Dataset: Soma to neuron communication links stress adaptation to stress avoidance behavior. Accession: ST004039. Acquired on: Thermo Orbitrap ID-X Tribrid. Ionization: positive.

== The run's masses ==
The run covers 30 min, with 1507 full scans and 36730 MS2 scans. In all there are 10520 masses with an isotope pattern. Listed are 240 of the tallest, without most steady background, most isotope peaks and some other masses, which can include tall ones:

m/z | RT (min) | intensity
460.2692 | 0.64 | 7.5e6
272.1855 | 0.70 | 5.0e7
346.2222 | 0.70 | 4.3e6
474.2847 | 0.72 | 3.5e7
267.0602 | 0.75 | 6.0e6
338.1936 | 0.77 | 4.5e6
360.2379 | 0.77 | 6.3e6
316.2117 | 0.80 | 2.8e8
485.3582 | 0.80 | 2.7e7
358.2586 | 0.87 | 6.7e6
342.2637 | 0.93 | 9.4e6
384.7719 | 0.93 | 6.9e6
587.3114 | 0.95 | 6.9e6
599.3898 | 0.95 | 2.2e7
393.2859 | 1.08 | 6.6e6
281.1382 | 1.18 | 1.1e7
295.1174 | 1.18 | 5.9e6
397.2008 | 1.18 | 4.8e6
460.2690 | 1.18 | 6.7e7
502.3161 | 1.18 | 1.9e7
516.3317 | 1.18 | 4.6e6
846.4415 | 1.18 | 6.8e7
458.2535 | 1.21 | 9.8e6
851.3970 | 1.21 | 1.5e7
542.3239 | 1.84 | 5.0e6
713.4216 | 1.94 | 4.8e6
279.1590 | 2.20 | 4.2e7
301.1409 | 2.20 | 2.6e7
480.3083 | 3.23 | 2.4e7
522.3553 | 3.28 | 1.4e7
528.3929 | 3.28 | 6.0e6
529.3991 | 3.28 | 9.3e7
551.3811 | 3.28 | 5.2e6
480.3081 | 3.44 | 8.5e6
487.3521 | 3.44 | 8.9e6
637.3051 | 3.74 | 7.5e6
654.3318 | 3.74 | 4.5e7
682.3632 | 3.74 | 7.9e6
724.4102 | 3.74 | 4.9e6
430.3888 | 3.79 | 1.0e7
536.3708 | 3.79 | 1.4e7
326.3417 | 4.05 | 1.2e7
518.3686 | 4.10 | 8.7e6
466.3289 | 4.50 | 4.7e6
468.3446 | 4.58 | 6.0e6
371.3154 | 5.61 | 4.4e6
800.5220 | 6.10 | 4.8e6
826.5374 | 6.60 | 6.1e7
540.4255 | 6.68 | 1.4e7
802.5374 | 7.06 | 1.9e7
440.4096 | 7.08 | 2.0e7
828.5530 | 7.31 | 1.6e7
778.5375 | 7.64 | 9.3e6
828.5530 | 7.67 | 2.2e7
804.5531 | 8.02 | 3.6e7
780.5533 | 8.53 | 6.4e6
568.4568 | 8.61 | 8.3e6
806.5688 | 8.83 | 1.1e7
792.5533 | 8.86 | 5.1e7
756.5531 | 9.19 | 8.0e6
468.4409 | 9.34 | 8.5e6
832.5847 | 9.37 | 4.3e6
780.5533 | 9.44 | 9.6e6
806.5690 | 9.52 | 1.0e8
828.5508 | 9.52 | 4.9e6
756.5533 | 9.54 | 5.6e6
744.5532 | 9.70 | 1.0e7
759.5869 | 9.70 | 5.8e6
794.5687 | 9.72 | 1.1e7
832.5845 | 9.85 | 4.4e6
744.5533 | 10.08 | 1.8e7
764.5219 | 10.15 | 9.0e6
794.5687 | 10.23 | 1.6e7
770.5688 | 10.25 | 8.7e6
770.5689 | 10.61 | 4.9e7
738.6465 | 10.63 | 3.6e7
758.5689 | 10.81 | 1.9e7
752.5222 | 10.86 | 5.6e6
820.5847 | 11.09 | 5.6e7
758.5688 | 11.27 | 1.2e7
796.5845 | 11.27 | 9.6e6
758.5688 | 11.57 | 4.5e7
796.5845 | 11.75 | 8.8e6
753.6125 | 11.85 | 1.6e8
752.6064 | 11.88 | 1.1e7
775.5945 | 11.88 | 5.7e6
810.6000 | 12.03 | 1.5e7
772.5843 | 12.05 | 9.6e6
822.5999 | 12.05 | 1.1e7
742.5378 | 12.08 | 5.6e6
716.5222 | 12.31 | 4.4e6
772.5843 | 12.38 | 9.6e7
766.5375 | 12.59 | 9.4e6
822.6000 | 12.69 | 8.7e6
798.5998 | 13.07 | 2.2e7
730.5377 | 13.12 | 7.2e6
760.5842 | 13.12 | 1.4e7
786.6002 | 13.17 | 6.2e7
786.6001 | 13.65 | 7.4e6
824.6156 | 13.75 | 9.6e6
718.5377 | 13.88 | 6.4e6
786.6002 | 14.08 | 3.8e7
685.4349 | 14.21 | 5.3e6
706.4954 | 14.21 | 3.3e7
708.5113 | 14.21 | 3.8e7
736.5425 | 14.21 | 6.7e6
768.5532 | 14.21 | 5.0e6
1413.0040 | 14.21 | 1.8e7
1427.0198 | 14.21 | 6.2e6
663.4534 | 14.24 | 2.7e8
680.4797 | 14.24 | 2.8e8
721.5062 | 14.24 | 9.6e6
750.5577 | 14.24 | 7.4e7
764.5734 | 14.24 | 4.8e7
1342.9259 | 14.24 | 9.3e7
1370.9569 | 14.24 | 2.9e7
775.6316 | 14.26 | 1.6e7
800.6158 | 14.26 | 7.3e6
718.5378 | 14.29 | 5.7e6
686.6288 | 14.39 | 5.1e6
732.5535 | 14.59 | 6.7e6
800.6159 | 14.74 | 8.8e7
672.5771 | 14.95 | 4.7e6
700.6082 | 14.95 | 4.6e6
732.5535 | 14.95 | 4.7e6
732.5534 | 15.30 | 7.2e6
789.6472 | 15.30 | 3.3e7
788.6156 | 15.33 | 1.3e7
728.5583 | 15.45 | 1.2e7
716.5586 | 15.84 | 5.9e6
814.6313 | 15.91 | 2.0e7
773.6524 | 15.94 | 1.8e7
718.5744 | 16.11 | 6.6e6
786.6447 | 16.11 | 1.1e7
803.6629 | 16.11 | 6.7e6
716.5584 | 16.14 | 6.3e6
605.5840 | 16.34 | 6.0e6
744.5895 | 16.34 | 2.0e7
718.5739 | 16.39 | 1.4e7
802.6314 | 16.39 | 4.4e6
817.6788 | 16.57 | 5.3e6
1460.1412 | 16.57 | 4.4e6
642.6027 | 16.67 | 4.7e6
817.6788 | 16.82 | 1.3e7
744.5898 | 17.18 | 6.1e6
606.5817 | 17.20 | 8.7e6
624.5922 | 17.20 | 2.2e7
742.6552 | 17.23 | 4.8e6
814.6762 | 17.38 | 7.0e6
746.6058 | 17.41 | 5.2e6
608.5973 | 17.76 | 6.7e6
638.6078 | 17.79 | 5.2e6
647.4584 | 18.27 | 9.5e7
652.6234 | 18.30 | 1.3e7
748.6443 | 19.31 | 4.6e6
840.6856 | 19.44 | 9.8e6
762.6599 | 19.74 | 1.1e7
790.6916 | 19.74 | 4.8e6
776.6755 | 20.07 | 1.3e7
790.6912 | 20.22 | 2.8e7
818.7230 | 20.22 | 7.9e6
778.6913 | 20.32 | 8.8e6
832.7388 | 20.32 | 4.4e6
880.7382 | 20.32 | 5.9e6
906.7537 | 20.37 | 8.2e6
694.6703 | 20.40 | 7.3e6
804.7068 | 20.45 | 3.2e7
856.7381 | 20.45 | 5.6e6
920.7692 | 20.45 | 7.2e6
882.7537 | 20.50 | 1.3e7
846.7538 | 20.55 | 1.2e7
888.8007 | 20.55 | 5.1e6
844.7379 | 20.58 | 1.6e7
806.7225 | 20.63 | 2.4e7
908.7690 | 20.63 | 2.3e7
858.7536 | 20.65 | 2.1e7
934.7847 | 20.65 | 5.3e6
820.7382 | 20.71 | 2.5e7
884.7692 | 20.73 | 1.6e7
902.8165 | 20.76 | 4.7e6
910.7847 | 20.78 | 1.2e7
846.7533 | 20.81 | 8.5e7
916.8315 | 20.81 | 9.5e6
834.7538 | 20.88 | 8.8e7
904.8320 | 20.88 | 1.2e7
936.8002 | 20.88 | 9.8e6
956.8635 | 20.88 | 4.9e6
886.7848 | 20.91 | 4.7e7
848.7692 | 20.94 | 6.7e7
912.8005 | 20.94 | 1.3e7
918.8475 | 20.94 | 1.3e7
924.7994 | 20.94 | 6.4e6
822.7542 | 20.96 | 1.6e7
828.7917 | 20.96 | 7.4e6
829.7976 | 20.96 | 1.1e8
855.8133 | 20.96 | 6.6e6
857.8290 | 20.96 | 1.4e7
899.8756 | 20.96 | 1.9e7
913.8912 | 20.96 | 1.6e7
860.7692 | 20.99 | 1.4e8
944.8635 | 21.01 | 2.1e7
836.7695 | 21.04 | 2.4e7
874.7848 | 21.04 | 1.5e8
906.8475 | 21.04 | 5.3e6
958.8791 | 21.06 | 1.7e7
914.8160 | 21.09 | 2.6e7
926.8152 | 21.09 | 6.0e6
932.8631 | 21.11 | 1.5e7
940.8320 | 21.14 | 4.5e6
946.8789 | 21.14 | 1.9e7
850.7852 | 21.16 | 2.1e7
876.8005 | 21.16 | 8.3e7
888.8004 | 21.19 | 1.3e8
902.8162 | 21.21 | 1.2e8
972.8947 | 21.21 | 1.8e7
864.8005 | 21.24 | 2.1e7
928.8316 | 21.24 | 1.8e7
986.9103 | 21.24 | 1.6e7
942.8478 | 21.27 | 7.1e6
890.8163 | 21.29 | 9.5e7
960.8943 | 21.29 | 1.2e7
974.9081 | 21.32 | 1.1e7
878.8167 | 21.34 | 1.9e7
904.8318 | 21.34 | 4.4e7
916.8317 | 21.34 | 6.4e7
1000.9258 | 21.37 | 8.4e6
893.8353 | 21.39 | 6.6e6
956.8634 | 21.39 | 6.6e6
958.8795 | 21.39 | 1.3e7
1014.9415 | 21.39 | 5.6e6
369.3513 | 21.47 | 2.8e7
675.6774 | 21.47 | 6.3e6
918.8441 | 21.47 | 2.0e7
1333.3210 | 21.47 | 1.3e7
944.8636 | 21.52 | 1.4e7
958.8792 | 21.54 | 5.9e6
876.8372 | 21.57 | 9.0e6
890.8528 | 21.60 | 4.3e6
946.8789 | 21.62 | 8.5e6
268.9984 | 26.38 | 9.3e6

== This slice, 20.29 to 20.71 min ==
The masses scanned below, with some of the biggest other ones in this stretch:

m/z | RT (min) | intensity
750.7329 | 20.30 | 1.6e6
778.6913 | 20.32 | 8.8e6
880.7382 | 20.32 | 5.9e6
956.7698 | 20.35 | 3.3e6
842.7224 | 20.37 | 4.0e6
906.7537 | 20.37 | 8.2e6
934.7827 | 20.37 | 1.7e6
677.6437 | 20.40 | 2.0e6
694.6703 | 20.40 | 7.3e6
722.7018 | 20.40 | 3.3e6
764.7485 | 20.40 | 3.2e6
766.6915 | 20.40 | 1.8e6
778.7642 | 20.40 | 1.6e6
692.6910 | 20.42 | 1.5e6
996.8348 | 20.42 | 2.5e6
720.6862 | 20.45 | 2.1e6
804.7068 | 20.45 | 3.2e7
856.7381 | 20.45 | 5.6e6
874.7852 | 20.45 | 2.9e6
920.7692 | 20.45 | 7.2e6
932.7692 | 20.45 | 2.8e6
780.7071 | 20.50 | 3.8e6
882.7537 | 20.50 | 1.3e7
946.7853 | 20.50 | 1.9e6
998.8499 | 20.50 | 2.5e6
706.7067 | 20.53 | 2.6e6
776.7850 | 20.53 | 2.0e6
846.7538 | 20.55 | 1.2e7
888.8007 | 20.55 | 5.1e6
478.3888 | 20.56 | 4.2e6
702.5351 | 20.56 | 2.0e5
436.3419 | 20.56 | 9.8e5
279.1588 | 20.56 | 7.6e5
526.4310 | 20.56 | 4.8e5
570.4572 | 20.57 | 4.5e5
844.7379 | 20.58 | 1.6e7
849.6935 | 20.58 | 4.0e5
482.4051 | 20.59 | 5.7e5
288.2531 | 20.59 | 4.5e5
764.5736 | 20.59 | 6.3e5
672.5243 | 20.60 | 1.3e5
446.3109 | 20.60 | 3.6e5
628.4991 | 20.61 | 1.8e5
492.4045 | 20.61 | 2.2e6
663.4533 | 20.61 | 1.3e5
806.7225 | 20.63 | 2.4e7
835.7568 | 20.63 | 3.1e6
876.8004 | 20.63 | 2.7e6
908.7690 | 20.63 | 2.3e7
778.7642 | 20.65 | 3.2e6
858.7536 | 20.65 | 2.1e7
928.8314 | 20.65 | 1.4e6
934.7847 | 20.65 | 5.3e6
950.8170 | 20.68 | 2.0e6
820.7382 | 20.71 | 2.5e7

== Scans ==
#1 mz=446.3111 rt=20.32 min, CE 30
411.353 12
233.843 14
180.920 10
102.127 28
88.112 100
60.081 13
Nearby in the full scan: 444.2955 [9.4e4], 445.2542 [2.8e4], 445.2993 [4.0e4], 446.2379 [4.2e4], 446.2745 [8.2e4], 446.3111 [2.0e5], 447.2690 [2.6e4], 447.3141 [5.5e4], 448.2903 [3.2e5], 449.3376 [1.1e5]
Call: Candidate ion formulas, none certain: C23H44NO7+ 0.62. Assuming C23H44NO7+: peaks explained: 102.127 C6H16N+, 88.112 C5H14N+, 60.081 C3H10N+.

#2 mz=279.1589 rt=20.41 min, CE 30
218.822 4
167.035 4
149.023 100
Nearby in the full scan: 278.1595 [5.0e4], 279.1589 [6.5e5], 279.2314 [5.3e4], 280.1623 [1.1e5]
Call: Ion formula C16H23O4+; adduct and structure open. Estimated probability 1.00. Likely class: Benzene and substituted derivatives.
Assigned peaks:
149.023 C8H5O3+ loss of C8H18O
Chance of each structure for C16H22O4 [M+H]+:
Diisobutyl phthalate, CC(C)COC(=O)c1ccccc1C(=O)OCC(C)C 26%
Octyl hydrogen phthalate, CCCCCCCCOC(=O)c1ccccc1C(=O)O 8%
Dibutyl phthalate, CCCCOC(=O)c1ccccc1C(=O)OCCCC 8%
MEHP, CCCCC(CC)COC(=O)c1ccccc1C(=O)O 4%
not listed 54%

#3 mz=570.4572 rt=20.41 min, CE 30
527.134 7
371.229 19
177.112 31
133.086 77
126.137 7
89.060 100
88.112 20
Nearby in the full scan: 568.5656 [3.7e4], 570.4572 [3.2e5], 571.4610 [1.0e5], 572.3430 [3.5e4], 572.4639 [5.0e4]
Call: Ion formula C29H64NO9+; adduct and structure open. Estimated probability 0.97. Likely class: Organooxygen compounds.
Assigned peaks:
177.112 C8H17O4+
133.086 C6H13O3+
89.060 C4H9O2+

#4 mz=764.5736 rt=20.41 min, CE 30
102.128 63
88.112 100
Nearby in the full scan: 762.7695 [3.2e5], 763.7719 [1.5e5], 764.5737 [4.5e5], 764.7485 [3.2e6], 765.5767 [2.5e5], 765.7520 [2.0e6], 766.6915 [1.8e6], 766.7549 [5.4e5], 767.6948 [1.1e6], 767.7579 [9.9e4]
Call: Fragments with one fitting formula: 102.128 C6H16N+, 88.112 C5H14N+. The spectrum may be mixed.

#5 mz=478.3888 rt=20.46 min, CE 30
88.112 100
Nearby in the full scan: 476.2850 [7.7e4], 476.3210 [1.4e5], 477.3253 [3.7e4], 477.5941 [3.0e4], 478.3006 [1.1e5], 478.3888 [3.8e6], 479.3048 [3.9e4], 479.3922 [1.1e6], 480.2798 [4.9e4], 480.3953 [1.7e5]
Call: Ion formula C29H52NO4+; adduct and structure open. Estimated probability 0.91. Likely class: Steroids and steroid derivatives. This scan alone may not settle the call.
Assigned peaks:
88.112 C5H14N+

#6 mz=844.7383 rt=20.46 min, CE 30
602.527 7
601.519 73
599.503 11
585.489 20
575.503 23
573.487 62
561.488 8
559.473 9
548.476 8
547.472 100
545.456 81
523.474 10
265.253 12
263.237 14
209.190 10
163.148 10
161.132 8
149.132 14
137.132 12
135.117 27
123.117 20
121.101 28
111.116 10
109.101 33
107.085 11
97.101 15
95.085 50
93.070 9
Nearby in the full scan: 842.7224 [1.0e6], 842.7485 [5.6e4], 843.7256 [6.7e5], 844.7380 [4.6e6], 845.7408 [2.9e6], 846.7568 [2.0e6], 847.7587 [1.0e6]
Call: Level 3: TG 50:4 | C53H94O6 | [M+NH4]+.
Assigned peaks:
601.519 C39H69O4+
599.503 C39H67O4+
575.503 C37H67O4+
573.487 C37H65O4+
561.488 C36H65O4+
547.472 C35H63O4+
545.456 C35H61O4+
265.253 C18H33O+
263.237 C18H31O+
209.190 C14H25O+
163.148 C12H19+
161.132 C12H17+
149.132 C11H17+
137.132 C10H17+
135.117 C10H15+
123.117 C9H15+
121.101 C9H13+
111.116 C8H15+
109.101 C8H13+
107.085 C8H11+
97.101 C7H13+
95.085 C7H11+
93.070 C7H9+

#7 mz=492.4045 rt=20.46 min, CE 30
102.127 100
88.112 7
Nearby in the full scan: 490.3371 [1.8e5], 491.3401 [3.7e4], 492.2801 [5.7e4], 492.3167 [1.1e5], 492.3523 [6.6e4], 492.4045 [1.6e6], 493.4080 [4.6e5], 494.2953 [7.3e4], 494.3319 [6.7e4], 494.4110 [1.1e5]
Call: Ion formula probably C30H54NO4+. Estimated probability 0.72.
Assigned peaks:
102.127 C6H16N+
88.112 C5H14N+

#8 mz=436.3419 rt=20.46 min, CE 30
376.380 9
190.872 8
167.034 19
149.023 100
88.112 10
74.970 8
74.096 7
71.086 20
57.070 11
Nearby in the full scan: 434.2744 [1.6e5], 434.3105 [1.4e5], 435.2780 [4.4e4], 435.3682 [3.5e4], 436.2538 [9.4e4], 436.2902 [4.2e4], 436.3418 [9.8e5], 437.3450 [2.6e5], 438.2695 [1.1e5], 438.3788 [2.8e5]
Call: Ion C26H46NO4+, likely [M+NH4]+ of C26H42O4; structure open. Estimated probability 0.90. Likely class: Benzene and substituted derivatives.
Assigned peaks:
167.034 C8H7O4+
149.023 C8H5O3+
71.086 C5H11+
57.070 C4H9+
Chance of each structure for C26H42O4 [M+NH4]+:
Dinonyl phthalate, CCCCCCCCCOC(=O)c1ccccc1C(=O)OCCCCCCCCC 11%
Octyl decyl phthalate, CCCCCCCCCCOC(=O)c1ccccc1C(=O)OCCCCCCCC 5%
1-O-heptyl 2-O-undecyl benzene-1,2-dicarboxylate, CCCCCCCCCCCOC(=O)c1ccccc1C(=O)OCCCCCCC 4%
bis(2-ethylheptyl) benzene-1,2-dicarboxylate, CCCCCC(CC)COC(=O)c1ccccc1C(=O)OCC(CC)CCCCC 3%
not listed 77%

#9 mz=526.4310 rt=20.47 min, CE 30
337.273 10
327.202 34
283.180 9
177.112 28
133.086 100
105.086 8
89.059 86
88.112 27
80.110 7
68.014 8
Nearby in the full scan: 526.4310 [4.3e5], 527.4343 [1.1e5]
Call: Ion formula C27H60NO8+; adduct and structure open. Estimated probability 0.99. Likely class: Organooxygen compounds.
Assigned peaks:
327.202 C14H31O8+ loss of C13H29N

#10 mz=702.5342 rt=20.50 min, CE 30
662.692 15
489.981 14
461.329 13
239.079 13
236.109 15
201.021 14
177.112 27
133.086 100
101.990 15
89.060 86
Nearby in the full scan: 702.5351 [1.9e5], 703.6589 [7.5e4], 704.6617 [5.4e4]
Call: Ion C35H76NO12+, likely [M+NH4]+ of C35H72O12; structure open. Estimated probability 0.78. Likely class: Organooxygen compounds.
Assigned peaks:
239.079 C11H13NO5+•
177.112 C8H17O4+
133.086 C6H13O3+
89.060 C4H9O2+
Chance of each structure for C35H72O12 [M+NH4]+:
CCCCCCCCCCCCCOCCOCCOCCOCCOCCOCCOCCOCCOCCOCCOCCO 49%
CC(C)CCCCCCCCCCOCCOCCOCCOCCOCCOCCOCCOCCOCCOCCOCCO 3%
not listed 48%

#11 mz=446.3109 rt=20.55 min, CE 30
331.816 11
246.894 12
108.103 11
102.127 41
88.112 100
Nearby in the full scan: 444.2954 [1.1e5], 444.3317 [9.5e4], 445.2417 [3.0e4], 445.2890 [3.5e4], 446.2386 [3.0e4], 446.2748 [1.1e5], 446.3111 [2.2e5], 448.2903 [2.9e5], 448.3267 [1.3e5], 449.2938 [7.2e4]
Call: Fragments with one fitting formula: 102.127 C6H16N+, 88.112 C5H14N+. Candidate ion formulas, none certain: C23H44NO7+ 0.40.

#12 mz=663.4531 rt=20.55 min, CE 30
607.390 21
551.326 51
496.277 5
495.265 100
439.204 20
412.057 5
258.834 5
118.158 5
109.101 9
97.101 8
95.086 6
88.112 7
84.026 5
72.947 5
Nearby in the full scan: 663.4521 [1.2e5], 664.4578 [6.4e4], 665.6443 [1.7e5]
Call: Likely Tris(2,4-di-tert-butylphenyl)phosphate, CC(C)(C)c1ccc(OP(=O)(Oc2ccc(C(C)(C)C)cc2C(C)(C)C)Oc2ccc(C(C)(C)C)cc2C(C)(C)C)c(C(C)(C)C)c1 (C42H63O4P, [M+H]+). Estimated probability 0.78. Likely class: Organic phosphoric acids and derivatives.
Assigned peaks:
607.390 C38H56O4P+ loss of C4H8
551.326 C34H48O4P+ loss of C8H16
495.265 C30H40O4P+ loss of C12H24
109.101 C8H13+
97.101 C7H13+
95.086 C7H11+
Chance of each structure for C42H63O4P [M+H]+:
Tris(2,4-di-tert-butylphenyl)phosphate, CC(C)(C)c1ccc(OP(=O)(Oc2ccc(C(C)(C)C)cc2C(C)(C)C)Oc2ccc(C(C)(C)C)cc2C(C)(C)C)c(C(C)(C)C)c1 78%
tris(3,5-ditert-butylphenyl) phosphate, CC(C)(C)c1cc(OP(=O)(Oc2cc(C(C)(C)C)cc(C(C)(C)C)c2)Oc2cc(C(C)(C)C)cc(C(C)(C)C)c2)cc(C(C)(C)C)c1 4%
not listed 18%

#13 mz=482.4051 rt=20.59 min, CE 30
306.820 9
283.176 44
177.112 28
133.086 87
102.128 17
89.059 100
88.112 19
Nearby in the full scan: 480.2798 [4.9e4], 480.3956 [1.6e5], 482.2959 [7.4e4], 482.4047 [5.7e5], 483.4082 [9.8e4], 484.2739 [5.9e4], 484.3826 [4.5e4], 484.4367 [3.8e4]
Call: Ion C25H56NO7+, likely [M+NH4]+ of C25H52O7; structure open. Estimated probability 0.93. Likely class: Organooxygen compounds.
Chance of each structure for C25H52O7 [M+NH4]+:
CCCCCCCCCCCCCOCCOCCOCCOCCOCCOCCO 28%
CCCCCCCCCCCC(C)OCCOCCOCCOCCOCCOCCO (in silico) 6%
not listed 66%

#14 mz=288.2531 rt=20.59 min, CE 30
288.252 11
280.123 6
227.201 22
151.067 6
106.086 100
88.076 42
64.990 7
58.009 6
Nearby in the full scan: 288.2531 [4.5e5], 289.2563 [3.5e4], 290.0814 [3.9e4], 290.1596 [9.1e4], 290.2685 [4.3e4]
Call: Lauryl diethanolamide, CCCCCCCCCCCC(=O)N(CCO)CCO or a close isomer (C16H33NO3, [M+H]+). Estimated probability 0.98. Likely class: Fatty Acyls.
Assigned peaks:
288.252 C16H34NO3+ (precursor)
227.201 C14H27O2+ loss of C2H7NO
106.086 C4H12NO2+ loss of C12H22O
88.076 C4H10NO+
Chance of each structure for C16H33NO3 [M+H]+:
Lauryl diethanolamide, CCCCCCCCCCCC(=O)N(CCO)CCO 16%
not listed 84%

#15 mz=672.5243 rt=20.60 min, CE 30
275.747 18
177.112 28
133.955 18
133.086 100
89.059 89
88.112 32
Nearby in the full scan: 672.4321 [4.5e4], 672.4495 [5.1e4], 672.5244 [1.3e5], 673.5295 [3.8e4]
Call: Ion formula C34H74NO11+; adduct and structure open. Estimated probability 0.99. Likely class: Organooxygen compounds.
Assigned peaks:
177.112 C8H17O4+
133.086 C6H13O3+
89.059 C4H9O2+

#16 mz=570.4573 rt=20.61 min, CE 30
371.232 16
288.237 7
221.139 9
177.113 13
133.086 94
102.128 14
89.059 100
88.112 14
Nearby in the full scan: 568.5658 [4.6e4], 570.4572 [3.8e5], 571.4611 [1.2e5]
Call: Ion C29H64NO9+, likely [M+NH4]+ of C29H60O9; structure open. Estimated probability 0.94. Likely class: Organooxygen compounds.
Assigned peaks:
177.113 C8H17O4+
133.086 C6H13O3+
89.059 C4H9O2+
Chance of each structure for C29H60O9 [M+NH4]+:
CCCCCCCCCCCC(C)OCCOCCOCCOCCOCCOCCOCCOCCO 26%
CCCCCCCCCCCCCOCCOCCOCCOCCOCCOCCOCCOCCO 14%
CCCCCCCCCCC(CC)OCCOCCOCCOCCOCCOCCOCCOCCO (in silico) 4%
CCCCCCC(CCCCCC)OCCOCCOCCOCCOCCOCCOCCOCCO (in silico) 3%
not listed 53%

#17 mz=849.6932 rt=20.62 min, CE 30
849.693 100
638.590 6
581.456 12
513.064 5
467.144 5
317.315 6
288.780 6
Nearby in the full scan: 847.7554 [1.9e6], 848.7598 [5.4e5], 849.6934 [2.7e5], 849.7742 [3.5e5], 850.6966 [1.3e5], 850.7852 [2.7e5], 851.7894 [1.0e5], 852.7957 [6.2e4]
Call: Comes out with scan 6, and together they fit one molecule, C53H94O6, as [M+NH4]+ there and [M+Na]+ here. The ion is then C53H94NaO6+.

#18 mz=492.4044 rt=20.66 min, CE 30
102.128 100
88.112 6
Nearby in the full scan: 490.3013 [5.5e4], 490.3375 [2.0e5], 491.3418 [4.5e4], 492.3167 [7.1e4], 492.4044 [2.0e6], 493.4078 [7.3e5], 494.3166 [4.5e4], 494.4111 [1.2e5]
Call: Ion formula probably C30H54NO4+. Estimated probability 0.65.
Assigned peaks:
102.128 C6H16N+
88.112 C5H14N+

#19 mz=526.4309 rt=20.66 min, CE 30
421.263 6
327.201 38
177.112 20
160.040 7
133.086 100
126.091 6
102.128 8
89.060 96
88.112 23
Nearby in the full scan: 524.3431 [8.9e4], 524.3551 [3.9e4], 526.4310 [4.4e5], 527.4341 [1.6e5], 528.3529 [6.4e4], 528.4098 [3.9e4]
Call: Ion formula C27H60NO8+; adduct and structure open. Estimated probability 0.99. Likely class: Organooxygen compounds.
Assigned peaks:
327.201 C14H31O8+ loss of C13H29N

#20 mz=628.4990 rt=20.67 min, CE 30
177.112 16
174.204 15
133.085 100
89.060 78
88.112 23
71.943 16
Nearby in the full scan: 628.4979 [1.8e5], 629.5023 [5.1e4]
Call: Ion formula C32H70NO10+; adduct and structure open. Estimated probability 0.96. Likely class: Organooxygen compounds.
Assigned peaks:
177.112 C8H17O4+
133.085 C6H13O3+
89.060 C4H9O2+

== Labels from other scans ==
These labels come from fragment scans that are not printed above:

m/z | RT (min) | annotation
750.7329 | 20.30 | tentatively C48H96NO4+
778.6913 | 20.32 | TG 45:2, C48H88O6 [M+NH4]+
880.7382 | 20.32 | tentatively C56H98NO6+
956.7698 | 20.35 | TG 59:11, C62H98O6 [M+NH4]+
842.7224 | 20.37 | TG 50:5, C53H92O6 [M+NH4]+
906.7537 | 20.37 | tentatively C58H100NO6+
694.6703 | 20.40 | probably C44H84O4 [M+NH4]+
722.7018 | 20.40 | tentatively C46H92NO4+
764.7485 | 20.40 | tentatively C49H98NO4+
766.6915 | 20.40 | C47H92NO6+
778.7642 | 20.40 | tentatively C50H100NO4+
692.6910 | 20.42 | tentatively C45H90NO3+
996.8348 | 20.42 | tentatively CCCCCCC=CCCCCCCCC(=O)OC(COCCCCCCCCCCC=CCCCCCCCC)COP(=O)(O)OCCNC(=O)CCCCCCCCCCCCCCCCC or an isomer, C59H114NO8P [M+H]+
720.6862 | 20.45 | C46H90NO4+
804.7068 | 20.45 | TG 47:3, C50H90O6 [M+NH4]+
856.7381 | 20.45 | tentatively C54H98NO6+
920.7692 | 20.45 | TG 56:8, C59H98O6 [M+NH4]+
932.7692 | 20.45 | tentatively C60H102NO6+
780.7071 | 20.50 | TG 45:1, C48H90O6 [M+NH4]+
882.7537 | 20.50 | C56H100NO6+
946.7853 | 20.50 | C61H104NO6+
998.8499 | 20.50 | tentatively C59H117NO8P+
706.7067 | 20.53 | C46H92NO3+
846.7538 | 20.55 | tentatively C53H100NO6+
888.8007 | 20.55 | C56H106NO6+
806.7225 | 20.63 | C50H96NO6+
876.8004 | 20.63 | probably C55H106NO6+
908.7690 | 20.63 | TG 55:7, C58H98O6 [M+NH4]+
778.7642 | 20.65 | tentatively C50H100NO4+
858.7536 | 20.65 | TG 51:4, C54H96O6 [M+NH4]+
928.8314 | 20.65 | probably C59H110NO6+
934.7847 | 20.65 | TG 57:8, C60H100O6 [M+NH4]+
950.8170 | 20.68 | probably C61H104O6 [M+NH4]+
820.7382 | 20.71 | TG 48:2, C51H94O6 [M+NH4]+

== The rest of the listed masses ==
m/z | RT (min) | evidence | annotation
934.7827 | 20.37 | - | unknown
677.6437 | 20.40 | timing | probably [M+H]+ of the molecule that gives 694.6703 (C44H84O4)
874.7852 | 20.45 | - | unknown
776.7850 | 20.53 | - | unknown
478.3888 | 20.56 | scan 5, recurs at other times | probably C29H52NO4+ (perhaps background, or a peak's tail)
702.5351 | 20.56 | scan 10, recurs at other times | probably C35H72O12 [M+NH4]+ (perhaps background, or a peak's tail)
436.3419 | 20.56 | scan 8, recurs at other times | probably C26H42O4 [M+NH4]+ (perhaps background, or a peak's tail)
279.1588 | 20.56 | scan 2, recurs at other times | C16H23O4+ (perhaps background, or a peak's tail)
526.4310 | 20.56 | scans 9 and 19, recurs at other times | C27H60NO8+ (perhaps background, or a peak's tail)
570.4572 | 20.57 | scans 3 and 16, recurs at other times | probably C29H60O9 [M+NH4]+ (perhaps background, or a peak's tail)
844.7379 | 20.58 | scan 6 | TG 50:4, C53H94O6 [M+NH4]+
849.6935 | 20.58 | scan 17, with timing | probably [M+Na]+ of the molecule that gives 844.7379 (TG 50:4)
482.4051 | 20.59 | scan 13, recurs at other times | probably C25H52O7 [M+NH4]+ (perhaps background, or a peak's tail)
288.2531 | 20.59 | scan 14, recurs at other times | Lauryl diethanolamide or an isomer, C16H33NO3 [M+H]+, usually a lab contaminant (perhaps background, or a peak's tail)
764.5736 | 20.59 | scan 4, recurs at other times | unknown (perhaps background, or a peak's tail)
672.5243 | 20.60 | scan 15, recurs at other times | C34H74NO11+ (perhaps background, or a peak's tail)
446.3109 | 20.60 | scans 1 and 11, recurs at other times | unknown (perhaps background, or a peak's tail)
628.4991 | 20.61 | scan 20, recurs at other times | C32H70NO10+ (perhaps background, or a peak's tail)
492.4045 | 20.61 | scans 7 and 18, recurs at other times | tentatively C30H54NO4+ (perhaps background, or a peak's tail)
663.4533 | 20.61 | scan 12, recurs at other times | likely Tris(2,4-di-tert-butylphenyl)phosphate, C42H63O4P [M+H]+, usually a lab contaminant (perhaps background, or a peak's tail)
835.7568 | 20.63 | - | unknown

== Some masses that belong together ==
- At 20.40 min, 2 masses probably come from one molecule, C44H84O4: 694.6703 [M+NH4]+ and 677.6437 [M+H]+.
- At 20.58 min, 2 masses probably come from one molecule, TG 50:4 (C53H94O6): 844.7379 [M+NH4]+ and 849.6935 [M+Na]+.